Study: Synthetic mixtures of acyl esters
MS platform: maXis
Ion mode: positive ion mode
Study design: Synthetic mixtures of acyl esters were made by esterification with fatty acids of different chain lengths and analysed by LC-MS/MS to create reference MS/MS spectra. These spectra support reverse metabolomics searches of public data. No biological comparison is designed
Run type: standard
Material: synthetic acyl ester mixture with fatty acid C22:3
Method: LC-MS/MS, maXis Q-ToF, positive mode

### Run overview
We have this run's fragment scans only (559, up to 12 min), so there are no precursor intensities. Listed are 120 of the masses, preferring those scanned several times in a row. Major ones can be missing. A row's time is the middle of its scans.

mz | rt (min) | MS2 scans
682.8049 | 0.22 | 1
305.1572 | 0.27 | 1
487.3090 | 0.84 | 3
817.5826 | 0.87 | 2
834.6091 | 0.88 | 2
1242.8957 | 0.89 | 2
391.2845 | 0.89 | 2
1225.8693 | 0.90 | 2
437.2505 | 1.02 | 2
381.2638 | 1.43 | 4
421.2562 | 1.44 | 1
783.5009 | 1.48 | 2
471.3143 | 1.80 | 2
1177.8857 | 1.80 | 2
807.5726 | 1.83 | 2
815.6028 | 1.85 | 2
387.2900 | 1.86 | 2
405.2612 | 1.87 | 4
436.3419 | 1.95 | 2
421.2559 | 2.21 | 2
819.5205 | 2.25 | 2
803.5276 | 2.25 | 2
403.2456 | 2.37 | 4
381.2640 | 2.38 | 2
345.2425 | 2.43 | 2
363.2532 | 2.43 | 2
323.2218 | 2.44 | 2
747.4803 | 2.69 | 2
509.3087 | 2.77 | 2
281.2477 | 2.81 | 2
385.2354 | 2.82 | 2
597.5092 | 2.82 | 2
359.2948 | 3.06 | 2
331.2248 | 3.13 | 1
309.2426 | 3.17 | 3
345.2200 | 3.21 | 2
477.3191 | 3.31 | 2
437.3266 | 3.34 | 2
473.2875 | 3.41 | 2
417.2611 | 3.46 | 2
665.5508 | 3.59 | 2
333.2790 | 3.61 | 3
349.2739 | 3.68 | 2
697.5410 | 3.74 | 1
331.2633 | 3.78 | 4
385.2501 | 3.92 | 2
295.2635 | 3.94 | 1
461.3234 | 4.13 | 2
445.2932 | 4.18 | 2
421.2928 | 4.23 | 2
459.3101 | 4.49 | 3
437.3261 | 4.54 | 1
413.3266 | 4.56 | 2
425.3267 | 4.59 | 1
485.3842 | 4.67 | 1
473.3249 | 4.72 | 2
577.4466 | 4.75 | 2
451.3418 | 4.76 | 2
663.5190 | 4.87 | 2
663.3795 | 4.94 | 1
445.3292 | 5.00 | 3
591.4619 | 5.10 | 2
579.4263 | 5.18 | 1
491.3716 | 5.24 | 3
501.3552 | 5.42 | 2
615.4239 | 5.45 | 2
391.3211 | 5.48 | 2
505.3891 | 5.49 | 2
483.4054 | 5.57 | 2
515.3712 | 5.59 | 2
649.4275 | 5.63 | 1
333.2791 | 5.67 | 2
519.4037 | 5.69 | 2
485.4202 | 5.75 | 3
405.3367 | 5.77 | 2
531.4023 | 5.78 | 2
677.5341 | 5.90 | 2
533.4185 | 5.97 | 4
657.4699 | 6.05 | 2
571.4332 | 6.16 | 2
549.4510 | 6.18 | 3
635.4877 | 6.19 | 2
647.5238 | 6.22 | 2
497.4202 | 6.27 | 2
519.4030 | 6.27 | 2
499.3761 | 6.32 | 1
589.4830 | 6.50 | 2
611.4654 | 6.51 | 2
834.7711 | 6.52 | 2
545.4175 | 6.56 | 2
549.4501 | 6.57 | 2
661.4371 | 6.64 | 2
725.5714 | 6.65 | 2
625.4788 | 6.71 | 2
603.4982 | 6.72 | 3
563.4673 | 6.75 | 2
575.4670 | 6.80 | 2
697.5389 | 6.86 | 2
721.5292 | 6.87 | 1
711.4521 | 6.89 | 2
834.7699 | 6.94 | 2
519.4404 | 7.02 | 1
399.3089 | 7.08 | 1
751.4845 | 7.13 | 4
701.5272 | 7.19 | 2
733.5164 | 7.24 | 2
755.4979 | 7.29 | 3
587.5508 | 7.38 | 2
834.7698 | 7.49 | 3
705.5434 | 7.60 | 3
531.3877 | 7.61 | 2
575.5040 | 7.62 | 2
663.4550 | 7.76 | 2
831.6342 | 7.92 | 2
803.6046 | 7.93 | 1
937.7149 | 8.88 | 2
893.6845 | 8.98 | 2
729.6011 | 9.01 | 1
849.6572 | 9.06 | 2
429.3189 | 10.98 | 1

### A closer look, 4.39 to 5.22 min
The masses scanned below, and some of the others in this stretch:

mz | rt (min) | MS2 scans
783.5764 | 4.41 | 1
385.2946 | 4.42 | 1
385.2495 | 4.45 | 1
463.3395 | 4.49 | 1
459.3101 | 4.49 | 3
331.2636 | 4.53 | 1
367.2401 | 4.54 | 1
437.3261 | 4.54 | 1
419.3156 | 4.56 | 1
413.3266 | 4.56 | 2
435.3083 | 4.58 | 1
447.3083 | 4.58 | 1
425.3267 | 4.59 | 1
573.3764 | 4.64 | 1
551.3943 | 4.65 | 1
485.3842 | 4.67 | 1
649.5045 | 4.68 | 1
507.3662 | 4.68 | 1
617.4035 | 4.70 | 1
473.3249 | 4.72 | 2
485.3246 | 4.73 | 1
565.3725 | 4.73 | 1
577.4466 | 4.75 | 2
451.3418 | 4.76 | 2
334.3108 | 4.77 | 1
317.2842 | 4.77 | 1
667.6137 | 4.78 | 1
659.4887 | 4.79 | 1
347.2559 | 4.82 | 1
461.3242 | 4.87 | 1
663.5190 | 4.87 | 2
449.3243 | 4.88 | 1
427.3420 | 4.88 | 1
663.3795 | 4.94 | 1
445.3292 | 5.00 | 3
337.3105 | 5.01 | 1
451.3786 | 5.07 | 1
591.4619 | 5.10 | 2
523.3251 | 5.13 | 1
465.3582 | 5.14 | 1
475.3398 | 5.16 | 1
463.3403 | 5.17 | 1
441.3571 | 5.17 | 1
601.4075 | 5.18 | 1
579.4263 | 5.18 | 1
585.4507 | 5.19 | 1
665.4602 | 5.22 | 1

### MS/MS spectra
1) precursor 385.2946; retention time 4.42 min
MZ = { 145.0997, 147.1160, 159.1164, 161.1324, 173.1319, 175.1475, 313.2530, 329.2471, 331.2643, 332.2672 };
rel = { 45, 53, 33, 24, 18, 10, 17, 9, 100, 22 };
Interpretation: Tentative composition C22H41O5+.

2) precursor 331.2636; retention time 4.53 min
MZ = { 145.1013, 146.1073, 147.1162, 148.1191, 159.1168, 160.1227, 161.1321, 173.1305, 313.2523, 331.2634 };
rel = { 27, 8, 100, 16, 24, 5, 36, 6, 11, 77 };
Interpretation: The ion is C22H35O2+. Estimated probability 0.99.
Peaks:
331.2634: C22H35O2+ (precursor)
313.2523: C22H33O+ loss of H2O

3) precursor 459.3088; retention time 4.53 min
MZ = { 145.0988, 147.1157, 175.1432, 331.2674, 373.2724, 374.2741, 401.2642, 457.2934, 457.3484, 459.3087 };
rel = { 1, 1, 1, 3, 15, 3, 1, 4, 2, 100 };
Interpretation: Tentative composition C26H44NaO5+. Another ion of the same compound would help confirm this. Estimated probability 0.86.
Peaks:
459.3087: C26H44NaO5+ (precursor)
373.2724: C24H37O3+

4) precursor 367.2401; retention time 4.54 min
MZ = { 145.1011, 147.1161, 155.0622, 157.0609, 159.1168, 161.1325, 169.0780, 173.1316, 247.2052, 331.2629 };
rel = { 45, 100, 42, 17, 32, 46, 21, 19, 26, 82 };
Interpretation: Tentative composition C22H36ClO2+. Estimated probability 0.55.
Peaks:
331.2629: C22H35O2+ loss of HCl
247.2052: C17H27O+
173.1316: C13H17+
169.0780: C10H14Cl+
155.0622: C9H12Cl+

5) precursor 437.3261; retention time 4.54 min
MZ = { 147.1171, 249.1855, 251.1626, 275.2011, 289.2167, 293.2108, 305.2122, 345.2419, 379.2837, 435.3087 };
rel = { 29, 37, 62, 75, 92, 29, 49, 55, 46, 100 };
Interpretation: Tentative composition C26H45O5+.

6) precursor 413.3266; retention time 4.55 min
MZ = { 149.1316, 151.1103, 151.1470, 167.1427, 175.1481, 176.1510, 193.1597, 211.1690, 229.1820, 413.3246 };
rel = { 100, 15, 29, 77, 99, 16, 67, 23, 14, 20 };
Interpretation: C24H45O5+; most likely C24H44O5 as [M+H]+. No structure assigned. Estimated probability 0.87. Likely class: Fatty Acyls.
Possible structures for C24H44O5 [M+H]+ (probability):
CCCCCCCCCCC(O)=CC(=O)OC(CCCCCCCC)CC(=O)O (in silico) 0.06
CCCCCCCCCCC(=CC(=O)O)OC(=O)CC(O)CCCCCCCC (in silico) 0.06
something else 0.88
Peaks:
413.3246: C24H45O5+ (precursor)
211.1690: C13H23O2+
175.1481: C13H19+
167.1427: C11H19O+
151.1470: C11H19+

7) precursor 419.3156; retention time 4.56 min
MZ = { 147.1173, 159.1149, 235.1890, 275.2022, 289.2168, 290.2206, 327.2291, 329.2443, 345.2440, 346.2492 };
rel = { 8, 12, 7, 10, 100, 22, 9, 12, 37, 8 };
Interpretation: Tentative composition C26H43O4+. Estimated probability 0.84.
Possible structures for C26H42O4 [M+H]+ (probability):
Maxacalcitol, C=C1C(=CC=C2CCCC3(C)C2CCC3C(C)OCCC(C)(C)O)CC(O)CC1O 0.17
something else 0.83
Peaks:
289.2168: C19H29O2+

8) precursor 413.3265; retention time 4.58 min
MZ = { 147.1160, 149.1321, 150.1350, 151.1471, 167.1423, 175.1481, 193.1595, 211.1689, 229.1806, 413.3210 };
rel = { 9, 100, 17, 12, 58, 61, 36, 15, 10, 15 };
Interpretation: C24H45O5+; most likely C24H44O5 as [M+H]+. No structure assigned. Estimated probability 0.86. Likely class: Fatty Acyls.
Possible structures for C24H44O5 [M+H]+ (probability):
CCCCCCCCCCC(O)=CC(=O)OC(CCCCCCCC)CC(=O)O (in silico) 0.06
CCCCCCCCCCC(=CC(=O)O)OC(=O)CC(O)CCCCCCCC (in silico) 0.06
something else 0.88
Peaks:
413.3210: C24H45O5+ (precursor)
211.1689: C13H23O2+
193.1595: C13H21O+
175.1481: C13H19+
167.1423: C11H19O+
151.1471: C11H19+

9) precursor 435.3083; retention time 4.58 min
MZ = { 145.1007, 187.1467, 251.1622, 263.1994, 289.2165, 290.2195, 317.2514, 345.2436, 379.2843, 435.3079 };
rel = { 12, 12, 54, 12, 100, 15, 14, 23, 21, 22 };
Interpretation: Elutes with scan 6, and the two masses fit one molecule, C24H44O5, as [M+H]+ there and [M+Na]+ here. The ion is then C24H44NaO5+.

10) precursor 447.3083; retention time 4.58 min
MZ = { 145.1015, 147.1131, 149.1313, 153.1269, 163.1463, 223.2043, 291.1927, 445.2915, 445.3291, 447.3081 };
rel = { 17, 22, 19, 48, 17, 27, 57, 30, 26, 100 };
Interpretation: The ion is C25H44NaO5+. Another ion of the same compound would help confirm this.

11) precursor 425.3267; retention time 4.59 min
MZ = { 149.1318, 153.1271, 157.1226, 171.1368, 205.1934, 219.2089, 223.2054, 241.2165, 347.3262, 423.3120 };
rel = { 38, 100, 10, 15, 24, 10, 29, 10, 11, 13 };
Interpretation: The ion is C25H45O5+. Estimated probability 0.97.
Peaks:
241.2165: C15H29O2+
223.2054: C15H27O+
171.1368: C10H19O2+
157.1226: C9H17O2+
153.1271: C10H17O+

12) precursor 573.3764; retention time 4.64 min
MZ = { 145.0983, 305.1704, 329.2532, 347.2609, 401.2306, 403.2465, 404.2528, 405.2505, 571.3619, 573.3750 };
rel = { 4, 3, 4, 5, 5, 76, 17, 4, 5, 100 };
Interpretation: Tentative composition C32H54NaO7+. Another ion of the same compound would help confirm this. Estimated probability 0.79.
Peaks:
573.3750: C32H54NaO7+ (precursor)
403.2465: C24H35O5+

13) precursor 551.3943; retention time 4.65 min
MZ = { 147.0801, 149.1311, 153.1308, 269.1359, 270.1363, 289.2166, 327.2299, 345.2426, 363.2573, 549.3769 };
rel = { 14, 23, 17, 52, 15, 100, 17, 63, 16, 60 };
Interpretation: Tentative composition C32H55O7+.

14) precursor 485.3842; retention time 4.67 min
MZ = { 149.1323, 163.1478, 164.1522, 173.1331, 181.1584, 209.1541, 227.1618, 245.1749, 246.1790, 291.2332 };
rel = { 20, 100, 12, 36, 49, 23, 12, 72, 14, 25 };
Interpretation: C28H53O6+; most likely C28H52O6 as [M+H]+. No structure assigned. Estimated probability 0.94. Likely class: Fatty Acyls.
Possible structures for C28H52O6 [M+H]+ (probability):
O=C(O)CCCCCCCCCCCCCCOC(=O)CCCCCCCCCCCC(=O)O (in silico) 0.11
CCCCCCCCCCCCCC(OC(=O)CCCCCCCCCCCC(=O)O)C(=O)O (in silico) 0.03
something else 0.86
Peaks:
245.1749: C13H25O4+
209.1541: C13H21O2+
181.1584: C12H21O+
173.1331: C13H17+

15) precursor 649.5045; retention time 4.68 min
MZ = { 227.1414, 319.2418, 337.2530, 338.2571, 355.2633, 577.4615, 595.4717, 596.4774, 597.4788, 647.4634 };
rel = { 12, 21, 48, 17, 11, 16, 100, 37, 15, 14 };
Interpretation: C39H69O7+; most likely C39H68O7 as [M+H]+. No structure assigned. Estimated probability 0.94. Likely class: Steroids and steroid derivatives.
Possible structures for C39H68O7 [M+H]+ (probability):
CC(CCC(=O)OCCCCCCCCCCCCCCC(=O)O)C1CCC2C3C(O)CC4CC(O)CCC4(C)C3CC(O)C12C (in silico) 0.11
CC(CCC(=O)O)C1CCC2C3C(O)CC4CC(O)CC(CCCCCCCCCCCCCCC(=O)O)C4(C)C3CC(O)C12C (in silico) 0.05
something else 0.84
Peaks:
595.4717: C39H63O4+ loss of 3 H2O
577.4615: C39H61O3+
355.2633: C24H35O2+
337.2530: C24H33O+
319.2418: C24H31+

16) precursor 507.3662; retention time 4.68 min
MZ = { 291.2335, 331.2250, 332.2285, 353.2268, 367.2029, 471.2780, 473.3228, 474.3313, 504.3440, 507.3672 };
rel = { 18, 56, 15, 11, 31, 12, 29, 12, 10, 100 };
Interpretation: Comes out with scan 14, and the two masses fit one molecule, C28H52O6, as [M+H]+ there and [M+Na]+ here. That would make the ion C28H52NaO6+.

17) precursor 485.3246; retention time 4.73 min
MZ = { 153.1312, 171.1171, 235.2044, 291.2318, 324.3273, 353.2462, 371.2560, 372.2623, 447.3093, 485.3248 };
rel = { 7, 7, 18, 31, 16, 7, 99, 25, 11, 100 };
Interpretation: Tentative composition C28H46NaO5+. Another ion of the same compound would help confirm this. Estimated probability 0.81.
Peaks:
485.3248: C28H46NaO5+ (precursor)
447.3093: C27H43O5+ loss of CH3Na
371.2560: C22H36NaO3+
291.2318: C19H31O2+
235.2044: C16H27O+
171.1171: C13H15+

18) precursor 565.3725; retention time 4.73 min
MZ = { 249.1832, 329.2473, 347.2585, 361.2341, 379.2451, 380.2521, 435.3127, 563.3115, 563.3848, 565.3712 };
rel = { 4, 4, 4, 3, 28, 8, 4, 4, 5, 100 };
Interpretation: Not annotated.

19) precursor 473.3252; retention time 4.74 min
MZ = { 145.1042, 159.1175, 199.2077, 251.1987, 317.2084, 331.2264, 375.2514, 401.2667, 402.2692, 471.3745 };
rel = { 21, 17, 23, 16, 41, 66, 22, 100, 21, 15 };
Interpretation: Tentative composition C27H46NaO5+. Another ion of the same compound would help confirm this. Estimated probability 0.59.
Peaks:
401.2667: C23H38NaO4+ loss of C4H8O
331.2264: C21H31O3+
317.2084: C18H30NaO3+
251.1987: C14H28NaO2+

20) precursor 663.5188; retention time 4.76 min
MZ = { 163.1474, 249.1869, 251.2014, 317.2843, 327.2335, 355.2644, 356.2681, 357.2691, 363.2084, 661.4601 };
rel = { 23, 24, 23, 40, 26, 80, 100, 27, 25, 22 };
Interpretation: No annotation.

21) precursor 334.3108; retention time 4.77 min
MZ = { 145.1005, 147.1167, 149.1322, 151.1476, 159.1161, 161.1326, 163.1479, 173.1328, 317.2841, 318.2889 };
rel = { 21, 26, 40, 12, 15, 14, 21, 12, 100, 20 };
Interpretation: The ion is C22H40NO+. Estimated probability 0.95.
Peaks:
317.2841: C22H37O+ loss of NH3
173.1328: C13H17+
151.1476: C11H19+

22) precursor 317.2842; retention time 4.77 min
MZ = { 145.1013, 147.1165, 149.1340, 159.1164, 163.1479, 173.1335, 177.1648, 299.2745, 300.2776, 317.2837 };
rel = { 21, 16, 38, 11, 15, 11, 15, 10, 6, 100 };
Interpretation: Tentative composition C22H37O+.

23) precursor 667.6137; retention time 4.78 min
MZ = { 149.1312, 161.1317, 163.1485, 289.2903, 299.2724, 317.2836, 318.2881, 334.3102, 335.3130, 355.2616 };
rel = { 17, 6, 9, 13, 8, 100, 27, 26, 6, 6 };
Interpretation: Tentative composition C44H79N2O2+. Another ion of the same compound would help confirm this. Estimated probability 0.86.
Peaks:
334.3102: C22H40NO+
317.2836: C22H37O+
299.2724: C22H35+

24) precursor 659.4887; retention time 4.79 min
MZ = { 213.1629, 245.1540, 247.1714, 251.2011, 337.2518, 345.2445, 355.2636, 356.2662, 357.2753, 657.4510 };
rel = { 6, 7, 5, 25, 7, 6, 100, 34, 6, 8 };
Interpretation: C40H67O7+; most likely C40H66O7 as [M+H]+. No structure assigned. Estimated probability 0.78.
Peaks:
355.2636: C24H35O2+
337.2518: C24H33O+
251.2011: C16H27O2+
245.1540: C16H21O2+
213.1629: C16H21+

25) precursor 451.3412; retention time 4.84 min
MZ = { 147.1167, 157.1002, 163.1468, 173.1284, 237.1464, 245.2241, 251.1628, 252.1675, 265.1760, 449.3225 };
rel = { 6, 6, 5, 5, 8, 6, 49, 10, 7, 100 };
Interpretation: Tentative composition C27H47O5+. A better scan would help confirm this.

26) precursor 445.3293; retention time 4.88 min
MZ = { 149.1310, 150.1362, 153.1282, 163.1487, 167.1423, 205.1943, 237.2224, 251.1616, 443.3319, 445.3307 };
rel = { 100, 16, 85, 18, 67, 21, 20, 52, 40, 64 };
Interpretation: By mass alone: 167.1423 C11H19O+.

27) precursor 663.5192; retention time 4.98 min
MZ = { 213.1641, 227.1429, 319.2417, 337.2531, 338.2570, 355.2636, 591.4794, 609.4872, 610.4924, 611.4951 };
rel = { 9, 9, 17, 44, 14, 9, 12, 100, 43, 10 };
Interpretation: C40H71O7+; most likely C40H70O7 as [M+H]+. No structure assigned. Estimated probability 0.94. Likely class: Steroids and steroid derivatives.
Possible structures for C40H70O7 [M+H]+ (probability):
CC(CCC(=O)O)C1CCC2C3C(O)CC4CC(O)CC(CCCCCCCCCCCCCCCC(=O)O)C4(C)C3CC(O)C12C 0.11
CC(CCC(=O)OCCCCCCCCCCCCCCCC(=O)O)C1CCC2C3C(O)CC4CC(O)CCC4(C)C3CC(O)C12C (in silico) 0.09
something else 0.80
Peaks:
609.4872: C40H65O4+ loss of 3 H2O
355.2636: C24H35O2+
337.2531: C24H33O+
319.2417: C24H31+
227.1429: C16H19O+
213.1641: C16H21+

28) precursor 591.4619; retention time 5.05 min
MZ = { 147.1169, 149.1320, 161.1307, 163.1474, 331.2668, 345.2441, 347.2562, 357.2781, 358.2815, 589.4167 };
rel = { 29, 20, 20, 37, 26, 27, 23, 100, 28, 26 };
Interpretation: The ion is C36H63O6+.

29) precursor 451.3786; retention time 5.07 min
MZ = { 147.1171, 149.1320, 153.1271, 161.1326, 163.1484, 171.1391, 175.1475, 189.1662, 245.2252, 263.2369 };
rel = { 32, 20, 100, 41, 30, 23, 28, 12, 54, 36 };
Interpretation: Lipid FA 18:2 ester of 3-hydroxydecanoic acid (C28H50O4, [M+H]+); chains and positions are not fixed. Estimated probability 0.92.
Peaks:
263.2369: C18H31O+
245.2252: C18H29+
175.1475: C13H19+
153.1271: C10H17O+

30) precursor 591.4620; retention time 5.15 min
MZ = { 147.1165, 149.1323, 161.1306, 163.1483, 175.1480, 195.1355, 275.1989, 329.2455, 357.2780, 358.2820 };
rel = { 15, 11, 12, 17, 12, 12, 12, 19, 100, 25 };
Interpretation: The ion is C36H63O6+. Estimated probability 0.94.
Peaks:
357.2780: C24H37O2+
175.1480: C13H19+

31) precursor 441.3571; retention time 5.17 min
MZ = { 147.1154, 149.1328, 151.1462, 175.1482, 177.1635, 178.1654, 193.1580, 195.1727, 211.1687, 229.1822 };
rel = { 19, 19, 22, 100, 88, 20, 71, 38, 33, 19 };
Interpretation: Tentative formulas, best first: C26H49O5+, score 0.62. The first would be C26H48O5 as [M+H]+. Assuming C26H49O5+: peaks explained: 211.1687 C13H23O2+, 193.1580 C13H21O+, 177.1635 C13H21+, 175.1482 C13H19+.

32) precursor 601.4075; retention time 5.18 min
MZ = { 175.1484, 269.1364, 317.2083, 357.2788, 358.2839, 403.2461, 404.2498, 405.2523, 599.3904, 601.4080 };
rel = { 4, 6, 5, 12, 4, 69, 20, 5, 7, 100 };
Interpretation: Tentative composition C34H58NaO7+. Another ion of the same compound would help confirm this. Estimated probability 0.75.
Peaks:
601.4080: C34H58NaO7+ (precursor)
403.2461: C22H36NaO5+
357.2788: C24H37O2+
317.2083: C18H30NaO3+
269.1364: C12H22NaO5+
175.1484: C13H19+

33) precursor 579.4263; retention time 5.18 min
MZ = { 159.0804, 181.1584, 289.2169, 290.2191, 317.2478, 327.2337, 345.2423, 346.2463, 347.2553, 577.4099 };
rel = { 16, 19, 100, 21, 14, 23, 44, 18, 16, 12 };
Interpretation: Tentative composition C34H59O7+.

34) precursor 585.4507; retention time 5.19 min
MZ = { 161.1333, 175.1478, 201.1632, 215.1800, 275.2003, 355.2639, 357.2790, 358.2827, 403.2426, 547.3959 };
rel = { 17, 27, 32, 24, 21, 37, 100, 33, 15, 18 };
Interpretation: Unassigned.

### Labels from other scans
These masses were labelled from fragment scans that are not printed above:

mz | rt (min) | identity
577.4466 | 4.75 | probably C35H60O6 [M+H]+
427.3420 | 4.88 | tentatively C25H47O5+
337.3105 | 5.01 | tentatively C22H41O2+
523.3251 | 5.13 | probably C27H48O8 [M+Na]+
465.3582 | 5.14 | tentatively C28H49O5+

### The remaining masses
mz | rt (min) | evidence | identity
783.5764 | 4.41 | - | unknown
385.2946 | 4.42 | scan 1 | tentatively C22H41O5+
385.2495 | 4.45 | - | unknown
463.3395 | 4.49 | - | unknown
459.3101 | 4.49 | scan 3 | tentatively C26H44NaO5+
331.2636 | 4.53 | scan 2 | C22H35O2+
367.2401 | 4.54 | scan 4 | tentatively C22H36ClO2+
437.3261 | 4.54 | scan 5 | tentatively C26H45O5+
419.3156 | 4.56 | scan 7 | tentatively C26H43O4+
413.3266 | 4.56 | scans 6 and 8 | probably C24H44O5 [M+H]+
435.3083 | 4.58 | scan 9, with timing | probably [M+Na]+ of the molecule that gives 413.3266 (C24H44O5)
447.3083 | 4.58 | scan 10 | probably C25H44NaO5+
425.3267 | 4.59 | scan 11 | C25H45O5+
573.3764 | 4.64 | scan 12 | tentatively C32H54NaO7+
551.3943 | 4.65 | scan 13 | tentatively C32H55O7+
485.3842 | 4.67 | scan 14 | probably C28H52O6 [M+H]+
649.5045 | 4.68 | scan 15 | probably C39H68O7 [M+H]+
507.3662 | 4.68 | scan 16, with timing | probably [M+Na]+ of the molecule that gives 485.3842 (C28H52O6)
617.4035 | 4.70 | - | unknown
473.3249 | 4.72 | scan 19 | tentatively C27H46NaO5+
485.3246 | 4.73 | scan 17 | tentatively C28H46NaO5+
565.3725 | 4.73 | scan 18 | unknown
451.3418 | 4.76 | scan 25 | tentatively C27H47O5+
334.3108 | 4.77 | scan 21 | C22H40NO+
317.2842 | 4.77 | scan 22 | tentatively C22H37O+
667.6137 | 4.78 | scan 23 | tentatively C44H79N2O2+
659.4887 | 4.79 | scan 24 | probably C40H66O7 [M+H]+
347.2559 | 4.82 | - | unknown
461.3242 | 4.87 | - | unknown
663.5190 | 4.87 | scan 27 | probably C40H70O7 [M+H]+
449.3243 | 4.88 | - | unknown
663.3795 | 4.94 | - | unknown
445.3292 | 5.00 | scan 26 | unknown
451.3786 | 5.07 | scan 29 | FA 18:2 ester of 3-hydroxydecanoic acid, C28H50O4 [M+H]+
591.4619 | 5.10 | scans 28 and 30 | probably C36H63O6+
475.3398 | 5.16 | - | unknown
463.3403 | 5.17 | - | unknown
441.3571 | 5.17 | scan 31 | unknown
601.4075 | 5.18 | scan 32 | tentatively C34H58NaO7+
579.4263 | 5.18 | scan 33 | tentatively C34H59O7+
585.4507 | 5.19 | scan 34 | unknown
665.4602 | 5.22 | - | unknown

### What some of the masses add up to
- At 4.56 min, 2 masses probably come from one molecule, C24H44O5: 413.3266 [M+H]+ and 435.3083 [M+Na]+.
- At 4.67 min, 2 masses probably come from one molecule, C28H52O6: 485.3842 [M+H]+ and 507.3662 [M+Na]+.